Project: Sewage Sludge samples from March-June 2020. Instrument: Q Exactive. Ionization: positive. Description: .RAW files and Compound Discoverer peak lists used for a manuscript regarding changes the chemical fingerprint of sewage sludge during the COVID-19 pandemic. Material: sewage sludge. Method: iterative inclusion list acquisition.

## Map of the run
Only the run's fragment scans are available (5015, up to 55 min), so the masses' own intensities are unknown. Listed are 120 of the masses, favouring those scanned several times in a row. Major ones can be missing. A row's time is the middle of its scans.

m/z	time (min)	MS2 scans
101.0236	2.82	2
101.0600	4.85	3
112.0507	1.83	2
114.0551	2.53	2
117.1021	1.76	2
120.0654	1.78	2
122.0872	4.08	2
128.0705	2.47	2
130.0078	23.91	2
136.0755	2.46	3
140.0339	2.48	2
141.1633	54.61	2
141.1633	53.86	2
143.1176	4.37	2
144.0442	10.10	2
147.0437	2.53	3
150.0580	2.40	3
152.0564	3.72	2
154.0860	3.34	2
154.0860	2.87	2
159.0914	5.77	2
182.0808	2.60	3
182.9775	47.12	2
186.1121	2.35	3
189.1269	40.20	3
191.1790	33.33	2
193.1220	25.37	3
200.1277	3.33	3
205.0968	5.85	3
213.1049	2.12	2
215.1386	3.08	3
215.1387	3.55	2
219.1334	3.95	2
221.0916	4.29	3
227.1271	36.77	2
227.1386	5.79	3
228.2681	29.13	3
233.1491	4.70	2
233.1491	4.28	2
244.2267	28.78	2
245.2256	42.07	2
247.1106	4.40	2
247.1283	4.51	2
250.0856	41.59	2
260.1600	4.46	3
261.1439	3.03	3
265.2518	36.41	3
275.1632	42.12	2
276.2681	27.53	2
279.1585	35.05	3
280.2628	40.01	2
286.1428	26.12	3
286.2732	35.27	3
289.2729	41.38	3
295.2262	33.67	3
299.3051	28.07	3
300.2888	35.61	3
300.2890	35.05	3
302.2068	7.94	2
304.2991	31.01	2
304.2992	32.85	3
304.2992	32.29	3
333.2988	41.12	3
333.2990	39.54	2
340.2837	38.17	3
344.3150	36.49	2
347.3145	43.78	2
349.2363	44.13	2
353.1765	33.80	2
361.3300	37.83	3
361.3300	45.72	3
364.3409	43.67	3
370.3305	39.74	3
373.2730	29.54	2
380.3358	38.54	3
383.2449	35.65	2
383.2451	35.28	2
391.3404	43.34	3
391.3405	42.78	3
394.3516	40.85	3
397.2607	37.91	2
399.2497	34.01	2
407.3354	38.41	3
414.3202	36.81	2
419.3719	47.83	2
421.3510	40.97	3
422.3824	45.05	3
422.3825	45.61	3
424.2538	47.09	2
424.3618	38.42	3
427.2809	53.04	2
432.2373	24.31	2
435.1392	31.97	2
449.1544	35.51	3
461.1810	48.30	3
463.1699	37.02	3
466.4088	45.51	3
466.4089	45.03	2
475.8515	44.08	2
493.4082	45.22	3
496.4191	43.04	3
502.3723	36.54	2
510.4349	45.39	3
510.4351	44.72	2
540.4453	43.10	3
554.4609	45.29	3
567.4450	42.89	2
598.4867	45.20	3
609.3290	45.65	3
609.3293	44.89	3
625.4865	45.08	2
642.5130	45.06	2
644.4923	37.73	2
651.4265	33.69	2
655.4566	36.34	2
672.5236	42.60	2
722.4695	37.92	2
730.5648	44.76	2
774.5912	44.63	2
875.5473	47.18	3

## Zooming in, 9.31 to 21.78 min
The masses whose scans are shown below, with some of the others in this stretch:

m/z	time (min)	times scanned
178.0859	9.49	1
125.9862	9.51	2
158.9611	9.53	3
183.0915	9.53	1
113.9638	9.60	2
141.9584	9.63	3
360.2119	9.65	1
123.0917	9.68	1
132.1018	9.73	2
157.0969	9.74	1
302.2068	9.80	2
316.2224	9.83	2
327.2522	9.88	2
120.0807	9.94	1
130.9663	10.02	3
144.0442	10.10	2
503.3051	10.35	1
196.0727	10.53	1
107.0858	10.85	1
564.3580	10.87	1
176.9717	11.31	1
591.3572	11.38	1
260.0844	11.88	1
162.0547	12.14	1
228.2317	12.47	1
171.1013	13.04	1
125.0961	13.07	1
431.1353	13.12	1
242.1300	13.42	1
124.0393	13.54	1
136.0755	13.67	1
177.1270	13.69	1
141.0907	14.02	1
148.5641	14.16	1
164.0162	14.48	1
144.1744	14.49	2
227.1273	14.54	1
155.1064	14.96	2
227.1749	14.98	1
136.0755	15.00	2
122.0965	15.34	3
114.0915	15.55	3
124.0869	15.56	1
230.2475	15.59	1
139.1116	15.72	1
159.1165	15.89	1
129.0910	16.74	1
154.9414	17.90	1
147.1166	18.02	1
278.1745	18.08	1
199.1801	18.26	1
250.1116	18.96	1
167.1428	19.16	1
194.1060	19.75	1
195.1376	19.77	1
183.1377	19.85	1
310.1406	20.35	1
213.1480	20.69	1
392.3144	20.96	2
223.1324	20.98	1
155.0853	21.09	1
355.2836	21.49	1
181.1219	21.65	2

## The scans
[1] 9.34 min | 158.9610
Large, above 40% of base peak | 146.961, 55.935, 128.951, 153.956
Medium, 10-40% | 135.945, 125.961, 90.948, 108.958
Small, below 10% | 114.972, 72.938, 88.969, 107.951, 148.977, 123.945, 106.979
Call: Likely inorganic or metal-containing ion.

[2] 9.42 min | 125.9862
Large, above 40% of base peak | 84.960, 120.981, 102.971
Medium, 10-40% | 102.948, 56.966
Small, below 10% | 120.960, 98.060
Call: Likely inorganic or metal-containing ion.

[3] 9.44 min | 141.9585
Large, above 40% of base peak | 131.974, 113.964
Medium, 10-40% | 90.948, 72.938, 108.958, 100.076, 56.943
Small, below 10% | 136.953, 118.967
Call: Likely inorganic or metal-containing ion.

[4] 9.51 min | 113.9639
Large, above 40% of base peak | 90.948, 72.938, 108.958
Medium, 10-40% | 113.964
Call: Reads as iron adduct ion (FeC2H4NO+).

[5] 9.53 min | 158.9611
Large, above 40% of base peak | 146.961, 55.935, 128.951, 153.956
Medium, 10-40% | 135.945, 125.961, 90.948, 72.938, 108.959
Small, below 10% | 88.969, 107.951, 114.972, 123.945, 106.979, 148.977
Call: Likely inorganic or metal-containing ion.

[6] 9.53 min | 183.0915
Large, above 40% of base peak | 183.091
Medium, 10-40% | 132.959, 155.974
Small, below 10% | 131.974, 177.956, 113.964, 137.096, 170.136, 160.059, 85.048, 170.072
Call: Likely inorganic or metal-containing ion.

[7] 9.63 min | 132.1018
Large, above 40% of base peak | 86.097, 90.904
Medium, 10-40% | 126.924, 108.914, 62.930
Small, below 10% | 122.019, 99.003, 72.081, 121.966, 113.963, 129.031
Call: [M+H]+ of C6H13NO2; a weak lead is Leucine, CC(C)CC(N)C(=O)O or something close to it. Class: Carboxylic acids and derivatives.
Fragment ions: 72.081: C4H10N+ (loss of C2H4O2) | 86.097: C5H12N+ (loss of CH2O2)

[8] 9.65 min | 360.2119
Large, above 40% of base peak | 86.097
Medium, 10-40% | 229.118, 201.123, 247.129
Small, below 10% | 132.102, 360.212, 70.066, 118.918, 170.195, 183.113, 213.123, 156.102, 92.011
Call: Likely formula C16H29N3O6 ([M+H]+, ion C16H30N3O6+).
Fragment ions: 70.066: C4H8N+ | 86.097: C5H12N+ | 132.102: C6H14NO2+ | 156.102: C8H14NO2+ | 183.113: C9H15N2O2+ | 201.123: C9H17N2O3+ | 213.123: C10H17N2O3+ | 229.118: C10H17N2O4+ | 247.129: C10H19N2O5+ | 360.212: C16H30N3O6+ (precursor)
Ranked candidates for C16H29N3O6 [M+H]+: Ile-Asp-Ile, CCC(C)C(N)C(=O)NC(CC(=O)O)C(=O)NC(C(=O)O)C(C)CC: 13% | Leu-Asp-Ile, CCC(C)C(NC(=O)C(CC(=O)O)NC(=O)C(N)CC(C)C)C(=O)O: 8% | Ile-Asp-Leu, CCC(C)C(N)C(=O)NC(CC(=O)O)C(=O)NC(CC(C)C)C(=O)O: 6% | Leu-Asp-Leu, CC(C)CC(N)C(=O)NC(CC(=O)O)C(=O)NC(CC(C)C)C(=O)O: 6% | none of these: 67%

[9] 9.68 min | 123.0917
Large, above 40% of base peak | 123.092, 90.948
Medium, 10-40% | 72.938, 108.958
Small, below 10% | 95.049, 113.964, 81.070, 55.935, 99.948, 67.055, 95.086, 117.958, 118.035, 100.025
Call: Ion formula probably C7H11N2+. This spectrum alone may not be enough to confirm it. Some main peaks are unassigned, so the spectrum may be mixed.

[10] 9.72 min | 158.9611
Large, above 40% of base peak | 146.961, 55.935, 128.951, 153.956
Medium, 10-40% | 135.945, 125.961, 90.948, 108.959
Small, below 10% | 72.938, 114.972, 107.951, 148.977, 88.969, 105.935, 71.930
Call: Likely inorganic or metal-containing ion.

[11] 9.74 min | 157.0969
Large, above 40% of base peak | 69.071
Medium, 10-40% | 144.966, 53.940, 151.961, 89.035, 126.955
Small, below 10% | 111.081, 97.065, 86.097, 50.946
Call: Likely formula C7H12N2O2 ([M+H]+, ion C7H13N2O2+).
Fragment ions: 69.071: C5H9+ (loss of C2H4N2O2) | 86.097: C5H12N+ (loss of C2HNO2) | 89.035: C2H5N2O2+ (loss of C5H8) | 97.065: C6H9O+ (loss of CH4N2O)
Ranked candidates for C7H12N2O2 [M+H]+: N'-(3-methylbut-2-enyl)oxamide, CC(C)=CCNC(=O)C(N)=O: 12% | O=C1NCCCCCNC1=O (in silico): 7% | 5-propan-2-ylpiperazine-2,3-dione, CC(C)C1CNC(=O)C(=O)N1: 4% | CC=CCCNC(=O)C(N)=O (in silico): 3% | none of these: 74%

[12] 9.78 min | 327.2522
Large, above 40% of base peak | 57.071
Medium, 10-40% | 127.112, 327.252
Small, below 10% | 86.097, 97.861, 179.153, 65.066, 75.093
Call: Ion formula probably C19H35O4+.
Fragment ions: 57.071: C4H9+ | 127.112: C8H15O+ | 327.252: C19H35O4+ (precursor)

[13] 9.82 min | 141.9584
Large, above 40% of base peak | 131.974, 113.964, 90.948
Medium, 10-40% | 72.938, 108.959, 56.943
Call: Likely inorganic or metal-containing ion.

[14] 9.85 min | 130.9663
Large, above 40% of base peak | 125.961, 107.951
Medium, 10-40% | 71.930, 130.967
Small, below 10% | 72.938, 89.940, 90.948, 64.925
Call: Likely inorganic or metal-containing ion.

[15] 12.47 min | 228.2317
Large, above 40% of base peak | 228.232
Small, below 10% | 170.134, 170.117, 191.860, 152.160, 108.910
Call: Ion formula probably C14H30NO+.

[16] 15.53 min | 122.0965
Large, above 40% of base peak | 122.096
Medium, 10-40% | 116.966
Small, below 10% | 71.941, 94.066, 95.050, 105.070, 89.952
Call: Ion formula probably C8H12N+.

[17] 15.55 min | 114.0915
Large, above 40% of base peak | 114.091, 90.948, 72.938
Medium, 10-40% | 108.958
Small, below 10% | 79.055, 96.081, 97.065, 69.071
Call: Ion formula probably C6H12NO+. Some main peaks are unassigned, so the spectrum may be mixed.

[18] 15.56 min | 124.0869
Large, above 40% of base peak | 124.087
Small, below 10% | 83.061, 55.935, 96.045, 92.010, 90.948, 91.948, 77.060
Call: Ion formula probably C6H10N3+. This scan alone may not settle the call.

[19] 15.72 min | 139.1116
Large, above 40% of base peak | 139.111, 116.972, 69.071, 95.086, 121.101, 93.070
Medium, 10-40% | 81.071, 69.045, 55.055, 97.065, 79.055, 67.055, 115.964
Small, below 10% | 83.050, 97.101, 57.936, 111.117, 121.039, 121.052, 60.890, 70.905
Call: Composition C9H15O+; not identified further.
Fragment ions: 55.055: C4H7+ (loss of C5H8O) | 67.055: C5H7+ (loss of C4H8O) | 69.071: C5H9+ (loss of C4H6O) | 79.055: C6H7+ (loss of C3H8O) | 81.071: C6H9+ (loss of C3H6O) | 83.050: C5H7O+ (loss of C4H8) | 93.070: C7H9+ (loss of C2H6O) | 95.086: C7H11+ (loss of C2H4O) | 97.065: C6H9O+ (loss of C3H6) | 97.101: C7H13+ (loss of C2H2O) | 111.117: C8H15+ (loss of CO) | 121.101: C9H13+ (loss of H2O) | 139.111: C9H15O+ (precursor)

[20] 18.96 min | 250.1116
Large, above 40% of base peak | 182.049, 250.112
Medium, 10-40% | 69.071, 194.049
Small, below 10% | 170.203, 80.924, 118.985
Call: Tentatively N-(3-methylbut-2-enyl)-2-methylsulfanyl-7H-purin-6-amine, CSc1nc(NCC=C(C)C)c2[nH]cnc2n1 (C11H15N5S, [M+H]+).
Fragment ions: 69.071: C5H9+ | 182.049: C6H8N5S+ (loss of C5H8) | 250.112: C11H16N5S+ (precursor)
Ranked candidates for C11H15N5S [M+H]+: N-(3-methylbut-2-enyl)-2-methylsulfanyl-7H-purin-6-amine, CSc1nc(NCC=C(C)C)c2[nH]cnc2n1: 60% | none of these: 40%

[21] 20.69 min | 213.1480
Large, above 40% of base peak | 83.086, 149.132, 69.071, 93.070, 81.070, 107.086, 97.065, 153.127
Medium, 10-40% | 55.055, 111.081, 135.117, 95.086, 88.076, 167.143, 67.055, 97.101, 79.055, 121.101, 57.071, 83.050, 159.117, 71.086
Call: [M+H-H2O]+ of Dodecanedioic acid (C12H22O4); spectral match. O=C(O)CCCCCCCCCCC(=O)O Shorthand FA 12:1;O2. Chain isomers are possible. Class: Lipids and lipid-like molecules / Fatty Acyls.
Fragment ions: 55.055: C4H7+ | 57.071: C4H9+ | 67.055: C5H7+ | 69.071: C5H9+ | 71.086: C5H11+ | 79.055: C6H7+ | 81.070: C6H9+ | 83.050: C5H7O+ | 83.086: C6H11+ | 93.070: C7H9+ | 95.086: C7H11+ | 97.065: C6H9O+ | 97.101: C7H13+ | 107.086: C8H11+ | 111.081: C7H11O+ | 121.101: C9H13+ (loss of C3H8O3) | 135.117: C10H15+ (loss of C2H6O3) | 149.132: C11H17+ (loss of CH2O2 + H2O) | 159.117: C12H15+ (loss of 3 H2O) | 167.143: C11H19O+ (loss of CH2O2)

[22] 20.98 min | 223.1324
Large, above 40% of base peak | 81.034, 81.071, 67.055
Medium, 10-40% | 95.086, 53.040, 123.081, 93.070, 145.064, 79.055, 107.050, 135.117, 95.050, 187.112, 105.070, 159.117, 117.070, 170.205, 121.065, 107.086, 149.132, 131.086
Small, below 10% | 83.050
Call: Composition C13H19O3+; not identified further.
Fragment ions: 53.040: C4H5+ | 67.055: C5H7+ | 79.055: C6H7+ | 81.034: C5H5O+ | 81.071: C6H9+ | 83.050: C5H7O+ | 93.070: C7H9+ | 95.050: C6H7O+ | 95.086: C7H11+ | 105.070: C8H9+ | 107.050: C7H7O+ | 107.086: C8H11+ | 117.070: C9H9+ | 121.065: C8H9O+ | 123.081: C8H11O+ | 131.086: C10H11+ (loss of C3H8O3) | 135.117: C10H15+ (loss of C3H4O3) | 145.064: C10H9O+ | 159.117: C12H15+ (loss of CH2O2 + H2O) | 187.112: C13H15O+ (loss of 2 H2O)

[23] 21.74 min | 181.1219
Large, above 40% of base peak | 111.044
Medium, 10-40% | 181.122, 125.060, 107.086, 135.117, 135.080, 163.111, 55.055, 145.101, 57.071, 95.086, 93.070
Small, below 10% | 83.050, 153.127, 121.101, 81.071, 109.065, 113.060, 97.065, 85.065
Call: Composition C11H17O2+; not identified further.
Fragment ions: 55.055: C4H7+ | 57.071: C4H9+ | 81.071: C6H9+ | 83.050: C5H7O+ (loss of C6H10O) | 85.065: C5H9O+ (loss of C6H8O) | 93.070: C7H9+ (loss of C4H8O2) | 95.086: C7H11+ (loss of C4H6O2) | 97.065: C6H9O+ (loss of C5H8O) | 107.086: C8H11+ (loss of C3H6O2) | 109.065: C7H9O+ (loss of C4H8O) | 111.044: C6H7O2+ (loss of C5H10) | 113.060: C6H9O2+ (loss of C5H8) | 121.101: C9H13+ (loss of C2H4O2) | 125.060: C7H9O2+ (loss of C4H8) | 135.080: C9H11O+ (loss of C2H6O) | 135.117: C10H15+ (loss of CH2O2) | 145.101: C11H13+ (loss of 2 H2O) | 153.127: C10H17O+ (loss of CO) | 163.111: C11H15O+ (loss of H2O) | 181.122: C11H17O2+ (precursor)

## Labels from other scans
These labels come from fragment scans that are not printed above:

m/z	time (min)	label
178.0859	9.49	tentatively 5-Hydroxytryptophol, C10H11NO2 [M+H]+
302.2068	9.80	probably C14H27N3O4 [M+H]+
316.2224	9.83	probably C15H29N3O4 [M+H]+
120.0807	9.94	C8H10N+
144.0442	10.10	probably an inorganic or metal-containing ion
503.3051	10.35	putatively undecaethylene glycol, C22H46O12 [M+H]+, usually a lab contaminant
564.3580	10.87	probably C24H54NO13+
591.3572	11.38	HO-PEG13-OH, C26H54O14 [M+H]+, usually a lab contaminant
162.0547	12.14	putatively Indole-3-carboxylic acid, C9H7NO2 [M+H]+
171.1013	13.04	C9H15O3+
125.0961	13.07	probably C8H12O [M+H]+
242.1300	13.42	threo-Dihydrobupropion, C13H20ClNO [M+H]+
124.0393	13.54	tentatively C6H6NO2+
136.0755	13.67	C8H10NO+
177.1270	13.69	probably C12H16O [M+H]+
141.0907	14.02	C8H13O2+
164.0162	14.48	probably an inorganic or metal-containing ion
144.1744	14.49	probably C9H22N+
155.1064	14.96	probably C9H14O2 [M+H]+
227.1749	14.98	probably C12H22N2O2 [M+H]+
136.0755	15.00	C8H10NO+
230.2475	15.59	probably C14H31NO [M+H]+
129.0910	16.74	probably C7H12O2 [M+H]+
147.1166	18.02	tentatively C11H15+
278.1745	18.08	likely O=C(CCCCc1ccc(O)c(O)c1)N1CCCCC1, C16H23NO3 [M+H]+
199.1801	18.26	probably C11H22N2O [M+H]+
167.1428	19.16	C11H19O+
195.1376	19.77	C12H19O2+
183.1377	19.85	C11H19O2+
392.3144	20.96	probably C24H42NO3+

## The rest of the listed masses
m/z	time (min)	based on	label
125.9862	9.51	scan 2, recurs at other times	probably an inorganic or metal-containing ion (perhaps background, or a peak's tail)
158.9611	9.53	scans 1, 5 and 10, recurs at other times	probably an inorganic or metal-containing ion (perhaps background, or a peak's tail)
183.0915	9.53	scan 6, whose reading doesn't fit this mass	unlabelled
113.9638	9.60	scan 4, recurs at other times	probably an iron adduct ion (perhaps background, or a peak's tail)
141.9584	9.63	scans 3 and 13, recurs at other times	probably an inorganic or metal-containing ion (perhaps background, or a peak's tail)
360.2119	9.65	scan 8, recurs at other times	probably C16H29N3O6 [M+H]+ (perhaps background, or a peak's tail)
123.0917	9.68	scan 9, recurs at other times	tentatively C7H11N2+ (the spectrum may be mixed) (perhaps background, or a peak's tail)
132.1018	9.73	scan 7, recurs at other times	tentatively Leucine or an isomer, C6H13NO2 [M+H]+ (perhaps background, or a peak's tail)
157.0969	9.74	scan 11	probably C7H12N2O2 [M+H]+
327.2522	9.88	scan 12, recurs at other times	tentatively C19H35O4+ (perhaps background, or a peak's tail)
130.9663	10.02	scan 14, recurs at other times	probably an inorganic or metal-containing ion (perhaps background, or a peak's tail)
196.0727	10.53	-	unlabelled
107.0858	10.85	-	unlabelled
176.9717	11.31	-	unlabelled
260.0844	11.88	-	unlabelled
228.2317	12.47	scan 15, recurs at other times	tentatively C14H30NO+ (perhaps background, or a peak's tail)
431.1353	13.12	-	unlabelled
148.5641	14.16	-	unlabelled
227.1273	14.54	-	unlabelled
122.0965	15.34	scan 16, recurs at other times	tentatively C8H12N+ (perhaps background, or a peak's tail)
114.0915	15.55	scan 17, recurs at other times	tentatively C6H12NO+ (the spectrum may be mixed) (perhaps background, or a peak's tail)
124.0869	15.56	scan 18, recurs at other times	tentatively C6H10N3+ (perhaps background, or a peak's tail)
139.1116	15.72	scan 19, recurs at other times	C9H15O+ (perhaps background, or a peak's tail)
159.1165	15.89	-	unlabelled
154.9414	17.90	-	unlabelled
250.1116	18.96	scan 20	tentatively N-(3-methylbut-2-enyl)-2-methylsulfanyl-7H-purin-6-amine, C11H15N5S [M+H]+
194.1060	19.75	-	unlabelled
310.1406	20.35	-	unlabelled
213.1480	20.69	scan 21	putatively Dodecanedioic acid or an isomer, C12H22O4 [M+H-H2O]+
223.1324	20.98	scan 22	C13H19O3+
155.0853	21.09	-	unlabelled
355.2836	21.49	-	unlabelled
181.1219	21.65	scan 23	C11H17O2+